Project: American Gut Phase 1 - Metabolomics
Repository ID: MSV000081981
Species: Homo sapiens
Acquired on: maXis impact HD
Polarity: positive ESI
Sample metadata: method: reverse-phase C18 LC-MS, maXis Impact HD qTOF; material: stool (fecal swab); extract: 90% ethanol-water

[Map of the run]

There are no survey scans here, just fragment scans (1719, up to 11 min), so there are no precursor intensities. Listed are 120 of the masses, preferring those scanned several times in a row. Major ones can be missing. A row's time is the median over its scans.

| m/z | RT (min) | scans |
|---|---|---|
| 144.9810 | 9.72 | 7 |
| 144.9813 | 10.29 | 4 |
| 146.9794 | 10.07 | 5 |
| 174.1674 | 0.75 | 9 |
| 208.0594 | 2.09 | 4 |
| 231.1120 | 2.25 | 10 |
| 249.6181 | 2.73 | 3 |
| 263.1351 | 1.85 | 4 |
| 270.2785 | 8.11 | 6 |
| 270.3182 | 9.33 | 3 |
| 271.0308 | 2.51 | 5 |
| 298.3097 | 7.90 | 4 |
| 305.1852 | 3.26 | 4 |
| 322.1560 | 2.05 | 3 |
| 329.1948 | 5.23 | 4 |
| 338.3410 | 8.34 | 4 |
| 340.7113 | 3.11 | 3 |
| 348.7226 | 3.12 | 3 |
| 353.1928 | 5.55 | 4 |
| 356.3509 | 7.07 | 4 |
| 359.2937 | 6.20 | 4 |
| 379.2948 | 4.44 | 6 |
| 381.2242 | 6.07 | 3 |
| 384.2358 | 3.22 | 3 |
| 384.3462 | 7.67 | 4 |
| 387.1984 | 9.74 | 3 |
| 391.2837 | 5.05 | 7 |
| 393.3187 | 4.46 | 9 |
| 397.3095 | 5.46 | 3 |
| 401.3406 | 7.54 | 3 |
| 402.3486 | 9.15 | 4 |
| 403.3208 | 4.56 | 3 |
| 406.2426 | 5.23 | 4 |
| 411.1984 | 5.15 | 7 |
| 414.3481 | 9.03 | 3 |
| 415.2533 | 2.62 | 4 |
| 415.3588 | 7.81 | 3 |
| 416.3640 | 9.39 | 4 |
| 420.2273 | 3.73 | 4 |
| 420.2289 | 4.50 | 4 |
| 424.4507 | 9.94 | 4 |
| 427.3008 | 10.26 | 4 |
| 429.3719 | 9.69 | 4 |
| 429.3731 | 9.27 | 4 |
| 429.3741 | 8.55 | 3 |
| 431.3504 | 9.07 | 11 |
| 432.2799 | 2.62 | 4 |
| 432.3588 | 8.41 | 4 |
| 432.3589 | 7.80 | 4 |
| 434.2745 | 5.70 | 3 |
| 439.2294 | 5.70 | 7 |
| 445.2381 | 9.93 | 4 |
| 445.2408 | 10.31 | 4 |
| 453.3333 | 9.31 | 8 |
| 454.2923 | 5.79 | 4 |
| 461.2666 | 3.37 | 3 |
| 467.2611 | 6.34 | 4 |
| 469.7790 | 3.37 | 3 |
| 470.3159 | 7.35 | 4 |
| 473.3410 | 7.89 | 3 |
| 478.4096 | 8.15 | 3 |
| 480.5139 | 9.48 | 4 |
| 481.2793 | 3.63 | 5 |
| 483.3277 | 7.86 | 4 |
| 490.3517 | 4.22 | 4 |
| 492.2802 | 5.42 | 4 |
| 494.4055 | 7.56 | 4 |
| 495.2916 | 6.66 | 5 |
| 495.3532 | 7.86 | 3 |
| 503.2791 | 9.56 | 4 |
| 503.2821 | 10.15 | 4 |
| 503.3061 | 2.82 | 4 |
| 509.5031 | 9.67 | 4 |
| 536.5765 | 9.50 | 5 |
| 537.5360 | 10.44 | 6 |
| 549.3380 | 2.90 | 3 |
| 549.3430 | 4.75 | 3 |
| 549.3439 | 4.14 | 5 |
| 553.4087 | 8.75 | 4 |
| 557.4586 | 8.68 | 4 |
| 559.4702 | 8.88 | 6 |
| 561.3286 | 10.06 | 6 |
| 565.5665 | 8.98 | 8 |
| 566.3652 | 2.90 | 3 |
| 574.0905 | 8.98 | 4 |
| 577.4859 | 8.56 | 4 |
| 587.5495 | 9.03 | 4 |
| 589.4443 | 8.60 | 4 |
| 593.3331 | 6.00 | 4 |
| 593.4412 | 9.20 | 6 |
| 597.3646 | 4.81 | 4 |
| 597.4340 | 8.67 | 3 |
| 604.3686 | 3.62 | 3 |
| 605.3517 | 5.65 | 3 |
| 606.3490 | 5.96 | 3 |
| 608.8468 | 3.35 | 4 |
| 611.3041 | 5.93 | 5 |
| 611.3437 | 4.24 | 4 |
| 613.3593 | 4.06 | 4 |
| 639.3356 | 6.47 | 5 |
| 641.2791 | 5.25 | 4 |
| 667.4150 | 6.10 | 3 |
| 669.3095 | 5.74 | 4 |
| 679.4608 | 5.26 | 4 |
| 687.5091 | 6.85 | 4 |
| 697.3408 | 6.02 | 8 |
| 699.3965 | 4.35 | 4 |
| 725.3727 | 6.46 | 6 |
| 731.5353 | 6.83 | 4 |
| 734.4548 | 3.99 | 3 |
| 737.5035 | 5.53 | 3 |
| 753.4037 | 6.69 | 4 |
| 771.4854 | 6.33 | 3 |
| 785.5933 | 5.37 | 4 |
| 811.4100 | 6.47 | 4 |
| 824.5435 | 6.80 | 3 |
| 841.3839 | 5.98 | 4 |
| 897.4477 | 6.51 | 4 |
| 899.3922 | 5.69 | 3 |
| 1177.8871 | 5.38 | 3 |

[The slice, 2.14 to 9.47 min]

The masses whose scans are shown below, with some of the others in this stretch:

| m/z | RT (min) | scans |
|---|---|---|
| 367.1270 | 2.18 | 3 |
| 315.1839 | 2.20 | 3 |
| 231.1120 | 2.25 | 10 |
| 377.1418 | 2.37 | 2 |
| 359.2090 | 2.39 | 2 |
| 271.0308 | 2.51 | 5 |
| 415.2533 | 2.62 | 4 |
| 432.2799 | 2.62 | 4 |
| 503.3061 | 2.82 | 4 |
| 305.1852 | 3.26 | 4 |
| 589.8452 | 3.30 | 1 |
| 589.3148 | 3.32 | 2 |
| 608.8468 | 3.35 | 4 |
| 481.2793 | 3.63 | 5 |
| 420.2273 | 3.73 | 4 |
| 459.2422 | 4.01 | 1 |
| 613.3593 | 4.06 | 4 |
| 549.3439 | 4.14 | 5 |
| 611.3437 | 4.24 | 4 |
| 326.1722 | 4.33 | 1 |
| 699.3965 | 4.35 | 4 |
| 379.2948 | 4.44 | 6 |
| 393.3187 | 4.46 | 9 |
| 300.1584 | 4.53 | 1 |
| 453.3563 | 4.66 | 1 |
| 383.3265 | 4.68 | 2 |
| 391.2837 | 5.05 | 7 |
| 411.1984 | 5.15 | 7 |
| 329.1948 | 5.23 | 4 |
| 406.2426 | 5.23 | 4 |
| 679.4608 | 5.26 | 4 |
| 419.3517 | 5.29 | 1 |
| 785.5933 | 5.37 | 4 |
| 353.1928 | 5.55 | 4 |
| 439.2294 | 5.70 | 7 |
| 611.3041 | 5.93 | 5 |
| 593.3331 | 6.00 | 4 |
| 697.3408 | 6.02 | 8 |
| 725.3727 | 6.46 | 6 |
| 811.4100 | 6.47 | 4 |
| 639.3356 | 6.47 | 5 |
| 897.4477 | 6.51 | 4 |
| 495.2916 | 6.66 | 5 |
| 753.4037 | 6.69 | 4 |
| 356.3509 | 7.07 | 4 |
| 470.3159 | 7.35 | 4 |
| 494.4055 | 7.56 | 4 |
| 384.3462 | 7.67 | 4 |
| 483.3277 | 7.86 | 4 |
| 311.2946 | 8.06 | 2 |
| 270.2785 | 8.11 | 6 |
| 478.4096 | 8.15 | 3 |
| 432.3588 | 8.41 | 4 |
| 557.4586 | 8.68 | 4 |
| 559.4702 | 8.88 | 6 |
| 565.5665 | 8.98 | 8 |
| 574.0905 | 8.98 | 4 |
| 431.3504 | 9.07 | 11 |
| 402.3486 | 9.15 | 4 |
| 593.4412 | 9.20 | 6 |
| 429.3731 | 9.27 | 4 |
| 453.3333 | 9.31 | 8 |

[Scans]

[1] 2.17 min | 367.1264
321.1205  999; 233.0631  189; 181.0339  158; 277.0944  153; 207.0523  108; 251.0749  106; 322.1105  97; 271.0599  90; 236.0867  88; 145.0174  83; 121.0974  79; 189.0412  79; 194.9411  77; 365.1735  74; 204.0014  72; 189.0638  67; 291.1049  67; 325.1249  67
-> Best ion formula, uncertain: C20H19N2O5+. This scan alone may not settle the call.

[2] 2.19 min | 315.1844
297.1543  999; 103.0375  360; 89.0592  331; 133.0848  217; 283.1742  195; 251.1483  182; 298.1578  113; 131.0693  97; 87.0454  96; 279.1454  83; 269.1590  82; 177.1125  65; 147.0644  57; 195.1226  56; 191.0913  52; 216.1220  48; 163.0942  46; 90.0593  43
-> Reads as magnesium adduct ion (MgC15H31O3S+). Estimated probability 0.50.

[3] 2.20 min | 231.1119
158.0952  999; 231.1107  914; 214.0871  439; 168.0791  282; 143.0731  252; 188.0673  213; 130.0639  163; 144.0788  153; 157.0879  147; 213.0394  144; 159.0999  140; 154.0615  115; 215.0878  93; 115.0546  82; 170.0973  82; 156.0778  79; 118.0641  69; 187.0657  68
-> [M+H]+ of C13H14N2O2; best candidate, uncertain: Tetrahydroharman-3-carboxylic acid, CC1NC(C(=O)O)Cc2c1[nH]c1ccccc21. Estimated probability 0.70. Likely class: Harmala alkaloids. This scan alone may not settle the call.
Structure candidates for C13H14N2O2 [M+H]+, most likely first:
- Tetrahydroharman-3-carboxylic acid, CC1NC(C(=O)O)Cc2c1[nH]c1ccccc21 (0.70)
- other (0.30)
Peak assignments:
- 231.1107 precursor
- 214.0871 C13H12NO2+ (loss of NH3)
- 158.0952 C11H12N+ (loss of C2H3NO2)
- 157.0879 C11H11N+•
- 143.0731 C10H9N+•
- 130.0639 C9H8N+
- 118.0641 C8H8N+
- 115.0546 C9H7+

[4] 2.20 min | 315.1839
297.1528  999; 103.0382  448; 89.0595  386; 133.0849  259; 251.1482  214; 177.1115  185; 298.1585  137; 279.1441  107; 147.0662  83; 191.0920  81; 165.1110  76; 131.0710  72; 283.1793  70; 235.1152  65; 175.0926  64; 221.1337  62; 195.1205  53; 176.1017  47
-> Reads as magnesium adduct ion (MgC15H31O3S+). Estimated probability 0.50.

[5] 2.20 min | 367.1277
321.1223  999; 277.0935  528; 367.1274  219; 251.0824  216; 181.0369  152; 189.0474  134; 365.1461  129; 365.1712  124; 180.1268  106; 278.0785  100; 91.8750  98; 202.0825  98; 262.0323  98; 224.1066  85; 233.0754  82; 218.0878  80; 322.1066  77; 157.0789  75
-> Best ion formula, uncertain: C20H19N2O5+. This scan alone may not settle the call. Estimated probability 0.75.
Peak assignments:
- 367.1274 precursor
- 322.1066 C19H16NO4+ (loss of CH3NO)
- 321.1223 C19H17N2O3+ (loss of CH2O2)
- 277.0935 C14H15NO5+•
- 251.0824 C15H11N2O2+
- 224.1066 C15H14NO+
- 181.0369 C8H7NO4+•

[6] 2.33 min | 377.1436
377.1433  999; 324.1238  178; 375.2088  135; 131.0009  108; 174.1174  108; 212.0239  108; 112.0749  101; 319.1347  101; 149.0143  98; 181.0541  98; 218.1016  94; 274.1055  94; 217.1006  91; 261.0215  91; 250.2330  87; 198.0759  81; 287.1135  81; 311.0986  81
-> Best ion formula, uncertain: C14H26NaO10+. This scan alone may not settle the call.

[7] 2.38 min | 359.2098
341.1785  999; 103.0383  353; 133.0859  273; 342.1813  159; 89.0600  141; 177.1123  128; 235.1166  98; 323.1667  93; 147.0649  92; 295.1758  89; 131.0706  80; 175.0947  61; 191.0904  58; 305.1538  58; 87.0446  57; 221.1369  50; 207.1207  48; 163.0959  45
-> Reads as magnesium adduct ion (MgC17H35O4S+). Estimated probability 0.81.

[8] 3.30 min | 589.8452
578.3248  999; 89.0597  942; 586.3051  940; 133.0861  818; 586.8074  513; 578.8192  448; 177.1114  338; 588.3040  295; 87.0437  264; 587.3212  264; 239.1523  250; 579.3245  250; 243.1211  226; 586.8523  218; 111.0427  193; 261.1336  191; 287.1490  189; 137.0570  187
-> Fragments with one fitting formula: 133.0861 C6H13O3+, 89.0597 C4H9O2+, 87.0437 C4H7O2+. Often a marker: 133.0861 (polyethylene glycol unit), 89.0597 (polyethylene glycol unit); isomers are possible.

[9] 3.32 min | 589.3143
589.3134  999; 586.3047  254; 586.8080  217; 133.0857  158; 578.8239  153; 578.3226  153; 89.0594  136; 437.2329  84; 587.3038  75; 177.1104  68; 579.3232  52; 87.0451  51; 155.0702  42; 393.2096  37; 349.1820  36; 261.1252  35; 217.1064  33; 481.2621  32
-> Fragments with one fitting formula: 155.0702 C8H11O3+, 89.0594 C4H9O2+. Often a marker: 89.0594 (polyethylene glycol unit); isomers are possible.

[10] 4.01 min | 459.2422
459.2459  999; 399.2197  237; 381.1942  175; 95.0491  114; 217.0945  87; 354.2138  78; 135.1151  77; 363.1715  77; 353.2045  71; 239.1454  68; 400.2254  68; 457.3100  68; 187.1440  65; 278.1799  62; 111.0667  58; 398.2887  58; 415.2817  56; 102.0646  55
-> Mass differences fit C2H4O2 to 399.2197, C6H6 to 381.1942.

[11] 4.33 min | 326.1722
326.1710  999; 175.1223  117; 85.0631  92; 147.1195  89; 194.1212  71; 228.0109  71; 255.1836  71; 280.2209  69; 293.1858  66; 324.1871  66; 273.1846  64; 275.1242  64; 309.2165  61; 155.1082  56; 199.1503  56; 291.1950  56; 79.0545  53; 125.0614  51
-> The ion is C18H25NNaO3+. Another ion of the same compound would help confirm this.

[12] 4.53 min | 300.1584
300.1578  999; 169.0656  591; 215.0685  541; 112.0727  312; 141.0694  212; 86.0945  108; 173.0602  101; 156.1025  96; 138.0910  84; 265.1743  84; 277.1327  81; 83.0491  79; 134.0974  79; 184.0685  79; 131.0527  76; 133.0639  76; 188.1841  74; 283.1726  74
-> The ion is C18H22NO3+. This scan alone may not settle the call.

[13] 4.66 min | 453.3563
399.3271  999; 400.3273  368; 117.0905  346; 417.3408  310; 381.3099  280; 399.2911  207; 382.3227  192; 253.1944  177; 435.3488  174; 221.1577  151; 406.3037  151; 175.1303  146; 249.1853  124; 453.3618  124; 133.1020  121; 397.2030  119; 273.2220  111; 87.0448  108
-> Best ion formula, uncertain: C27H49O5+.

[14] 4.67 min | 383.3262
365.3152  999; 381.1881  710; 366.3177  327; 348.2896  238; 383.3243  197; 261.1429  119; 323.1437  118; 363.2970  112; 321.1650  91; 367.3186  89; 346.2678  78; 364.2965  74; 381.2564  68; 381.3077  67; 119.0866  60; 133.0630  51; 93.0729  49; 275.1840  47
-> Mass differences fit H2O to 365.3152, H2O + NH3 to 348.2896.

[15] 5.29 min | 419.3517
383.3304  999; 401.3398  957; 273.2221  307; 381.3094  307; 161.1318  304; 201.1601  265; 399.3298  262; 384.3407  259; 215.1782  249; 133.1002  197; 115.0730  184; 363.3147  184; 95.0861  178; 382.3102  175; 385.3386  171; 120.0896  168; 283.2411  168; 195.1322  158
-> The ion is C27H47O3+.

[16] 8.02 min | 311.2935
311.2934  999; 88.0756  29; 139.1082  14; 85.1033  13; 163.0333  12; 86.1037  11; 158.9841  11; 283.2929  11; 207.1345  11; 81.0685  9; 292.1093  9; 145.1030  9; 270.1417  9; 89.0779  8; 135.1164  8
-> The ion is C20H39O2+. This scan alone may not settle the call.

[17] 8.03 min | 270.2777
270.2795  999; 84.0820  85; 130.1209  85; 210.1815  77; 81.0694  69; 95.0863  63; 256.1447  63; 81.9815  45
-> The ion is C17H36NO+. This scan alone may not settle the call.

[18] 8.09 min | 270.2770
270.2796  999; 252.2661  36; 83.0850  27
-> Best ion formula, uncertain: C17H36NO+.

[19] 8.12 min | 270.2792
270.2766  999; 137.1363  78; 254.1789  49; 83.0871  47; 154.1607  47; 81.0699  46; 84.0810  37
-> Best ion formula, uncertain: C17H36NO+.

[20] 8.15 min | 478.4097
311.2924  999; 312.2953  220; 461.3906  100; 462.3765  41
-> The ion is C26H56NO6+. Some main peaks are unassigned, so the spectrum may be mixed.

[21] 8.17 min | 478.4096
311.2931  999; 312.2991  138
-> The ion is C26H56NO6+. Some main peaks are unassigned, so the spectrum may be mixed.

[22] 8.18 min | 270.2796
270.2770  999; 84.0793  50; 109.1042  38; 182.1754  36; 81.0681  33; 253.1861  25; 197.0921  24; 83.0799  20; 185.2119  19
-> The ion is C17H36NO+. This scan alone may not settle the call.

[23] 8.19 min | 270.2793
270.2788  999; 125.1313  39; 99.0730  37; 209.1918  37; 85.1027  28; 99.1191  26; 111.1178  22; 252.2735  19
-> Best ion formula, uncertain: C17H36NO+.

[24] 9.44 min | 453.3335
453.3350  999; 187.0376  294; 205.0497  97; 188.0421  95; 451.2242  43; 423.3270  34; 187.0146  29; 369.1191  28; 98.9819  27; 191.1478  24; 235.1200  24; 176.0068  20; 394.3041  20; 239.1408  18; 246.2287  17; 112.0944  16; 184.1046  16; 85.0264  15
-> Best ion formula, uncertain: C30H45O3+. This scan alone may not settle the call. Estimated probability 0.66.
Structure candidates for C30H44O3 [M+H]+, most likely first:
- Boldenone undecylenate, C=CCCCCCCCCC(=O)OC1CCC2C3CCC4=CC(=O)C=CC4(C)C3CCC12C (0.16)
- other (0.84)
Peak assignments:
- 453.3350 precursor
- 423.3270 C29H43O2+ (loss of CH2O)
- 187.0376 C11H7O3+

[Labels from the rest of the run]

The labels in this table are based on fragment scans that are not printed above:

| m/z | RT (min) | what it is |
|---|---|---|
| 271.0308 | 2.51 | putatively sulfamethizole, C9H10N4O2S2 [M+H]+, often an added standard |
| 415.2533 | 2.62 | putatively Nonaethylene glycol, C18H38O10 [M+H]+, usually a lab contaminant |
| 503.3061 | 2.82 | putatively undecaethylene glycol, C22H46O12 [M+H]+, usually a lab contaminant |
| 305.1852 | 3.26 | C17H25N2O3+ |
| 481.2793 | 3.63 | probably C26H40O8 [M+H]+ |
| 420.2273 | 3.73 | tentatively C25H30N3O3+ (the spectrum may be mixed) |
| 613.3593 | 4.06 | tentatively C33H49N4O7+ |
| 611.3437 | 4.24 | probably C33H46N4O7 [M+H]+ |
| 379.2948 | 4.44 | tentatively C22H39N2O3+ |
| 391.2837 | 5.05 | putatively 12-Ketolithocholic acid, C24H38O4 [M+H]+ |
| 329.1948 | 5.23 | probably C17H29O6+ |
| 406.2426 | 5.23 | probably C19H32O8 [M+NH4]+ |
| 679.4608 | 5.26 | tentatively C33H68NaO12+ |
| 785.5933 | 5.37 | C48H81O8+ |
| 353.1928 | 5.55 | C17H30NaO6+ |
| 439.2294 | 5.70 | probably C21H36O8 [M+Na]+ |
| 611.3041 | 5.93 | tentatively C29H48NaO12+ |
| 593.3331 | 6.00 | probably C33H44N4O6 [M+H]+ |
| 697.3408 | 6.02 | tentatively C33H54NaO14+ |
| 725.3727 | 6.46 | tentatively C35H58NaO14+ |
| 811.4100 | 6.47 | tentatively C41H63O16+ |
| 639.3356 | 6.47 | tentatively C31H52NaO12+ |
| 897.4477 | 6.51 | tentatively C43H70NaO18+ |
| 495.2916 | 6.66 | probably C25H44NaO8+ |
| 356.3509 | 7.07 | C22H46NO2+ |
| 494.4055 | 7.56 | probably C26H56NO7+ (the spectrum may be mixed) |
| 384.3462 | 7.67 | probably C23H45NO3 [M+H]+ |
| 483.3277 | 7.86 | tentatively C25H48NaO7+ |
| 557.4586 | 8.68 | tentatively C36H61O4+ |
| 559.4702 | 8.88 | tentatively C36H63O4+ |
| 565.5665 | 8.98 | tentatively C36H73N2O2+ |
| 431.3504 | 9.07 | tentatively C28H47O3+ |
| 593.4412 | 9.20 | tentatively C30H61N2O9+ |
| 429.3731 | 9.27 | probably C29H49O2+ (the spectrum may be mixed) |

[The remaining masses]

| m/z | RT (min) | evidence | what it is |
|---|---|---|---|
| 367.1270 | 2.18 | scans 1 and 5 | tentatively C20H19N2O5+ |
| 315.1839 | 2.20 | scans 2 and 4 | probably a magnesium adduct ion, in a PEG-type series, so probably a contaminant |
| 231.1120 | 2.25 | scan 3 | tentatively Tetrahydroharman-3-carboxylic acid, C13H14N2O2 [M+H]+ |
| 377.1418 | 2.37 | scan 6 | tentatively C14H26NaO10+ |
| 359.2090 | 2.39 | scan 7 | probably a magnesium adduct ion, in a PEG-type series, so probably a contaminant |
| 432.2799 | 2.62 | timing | probably [M+NH4]+ of the molecule that gives 415.2533 (putatively Nonaethylene glycol), usually a lab contaminant |
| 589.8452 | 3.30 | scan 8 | unknown |
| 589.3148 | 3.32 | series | probably an ethoxylated polymer, in a series 44.026 Da apart in neutral mass |
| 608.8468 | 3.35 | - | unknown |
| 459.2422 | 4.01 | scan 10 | unknown |
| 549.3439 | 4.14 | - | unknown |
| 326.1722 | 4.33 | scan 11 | probably C18H25NNaO3+ |
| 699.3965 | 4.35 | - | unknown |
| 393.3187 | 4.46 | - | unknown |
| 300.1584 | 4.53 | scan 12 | probably C18H22NO3+ |
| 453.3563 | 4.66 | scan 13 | tentatively C27H49O5+ |
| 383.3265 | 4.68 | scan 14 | unknown |
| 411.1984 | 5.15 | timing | probably [M+Na]+ of the molecule that gives 406.2426 (C19H32O8) |
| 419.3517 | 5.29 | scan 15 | probably C27H47O3+ |
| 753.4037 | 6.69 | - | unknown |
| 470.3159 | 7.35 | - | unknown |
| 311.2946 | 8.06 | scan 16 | probably C20H39O2+ |
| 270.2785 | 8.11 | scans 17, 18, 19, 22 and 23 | probably C17H36NO+ |
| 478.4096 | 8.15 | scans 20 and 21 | probably C26H56NO6+ (the spectrum may be mixed) |
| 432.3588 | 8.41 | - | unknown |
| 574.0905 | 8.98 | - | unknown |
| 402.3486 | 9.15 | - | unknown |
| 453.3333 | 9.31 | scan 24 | tentatively C30H45O3+ |

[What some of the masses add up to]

- At 2.62 min, 2 masses probably come from one molecule, putatively Nonaethylene glycol (C18H38O10), usually a lab contaminant: 415.2533 [M+H]+ and 432.2799 [M+NH4]+.
- At 5.23 min, 2 masses probably come from one molecule, C19H32O8: 406.2426 [M+NH4]+ and 411.1984 [M+Na]+.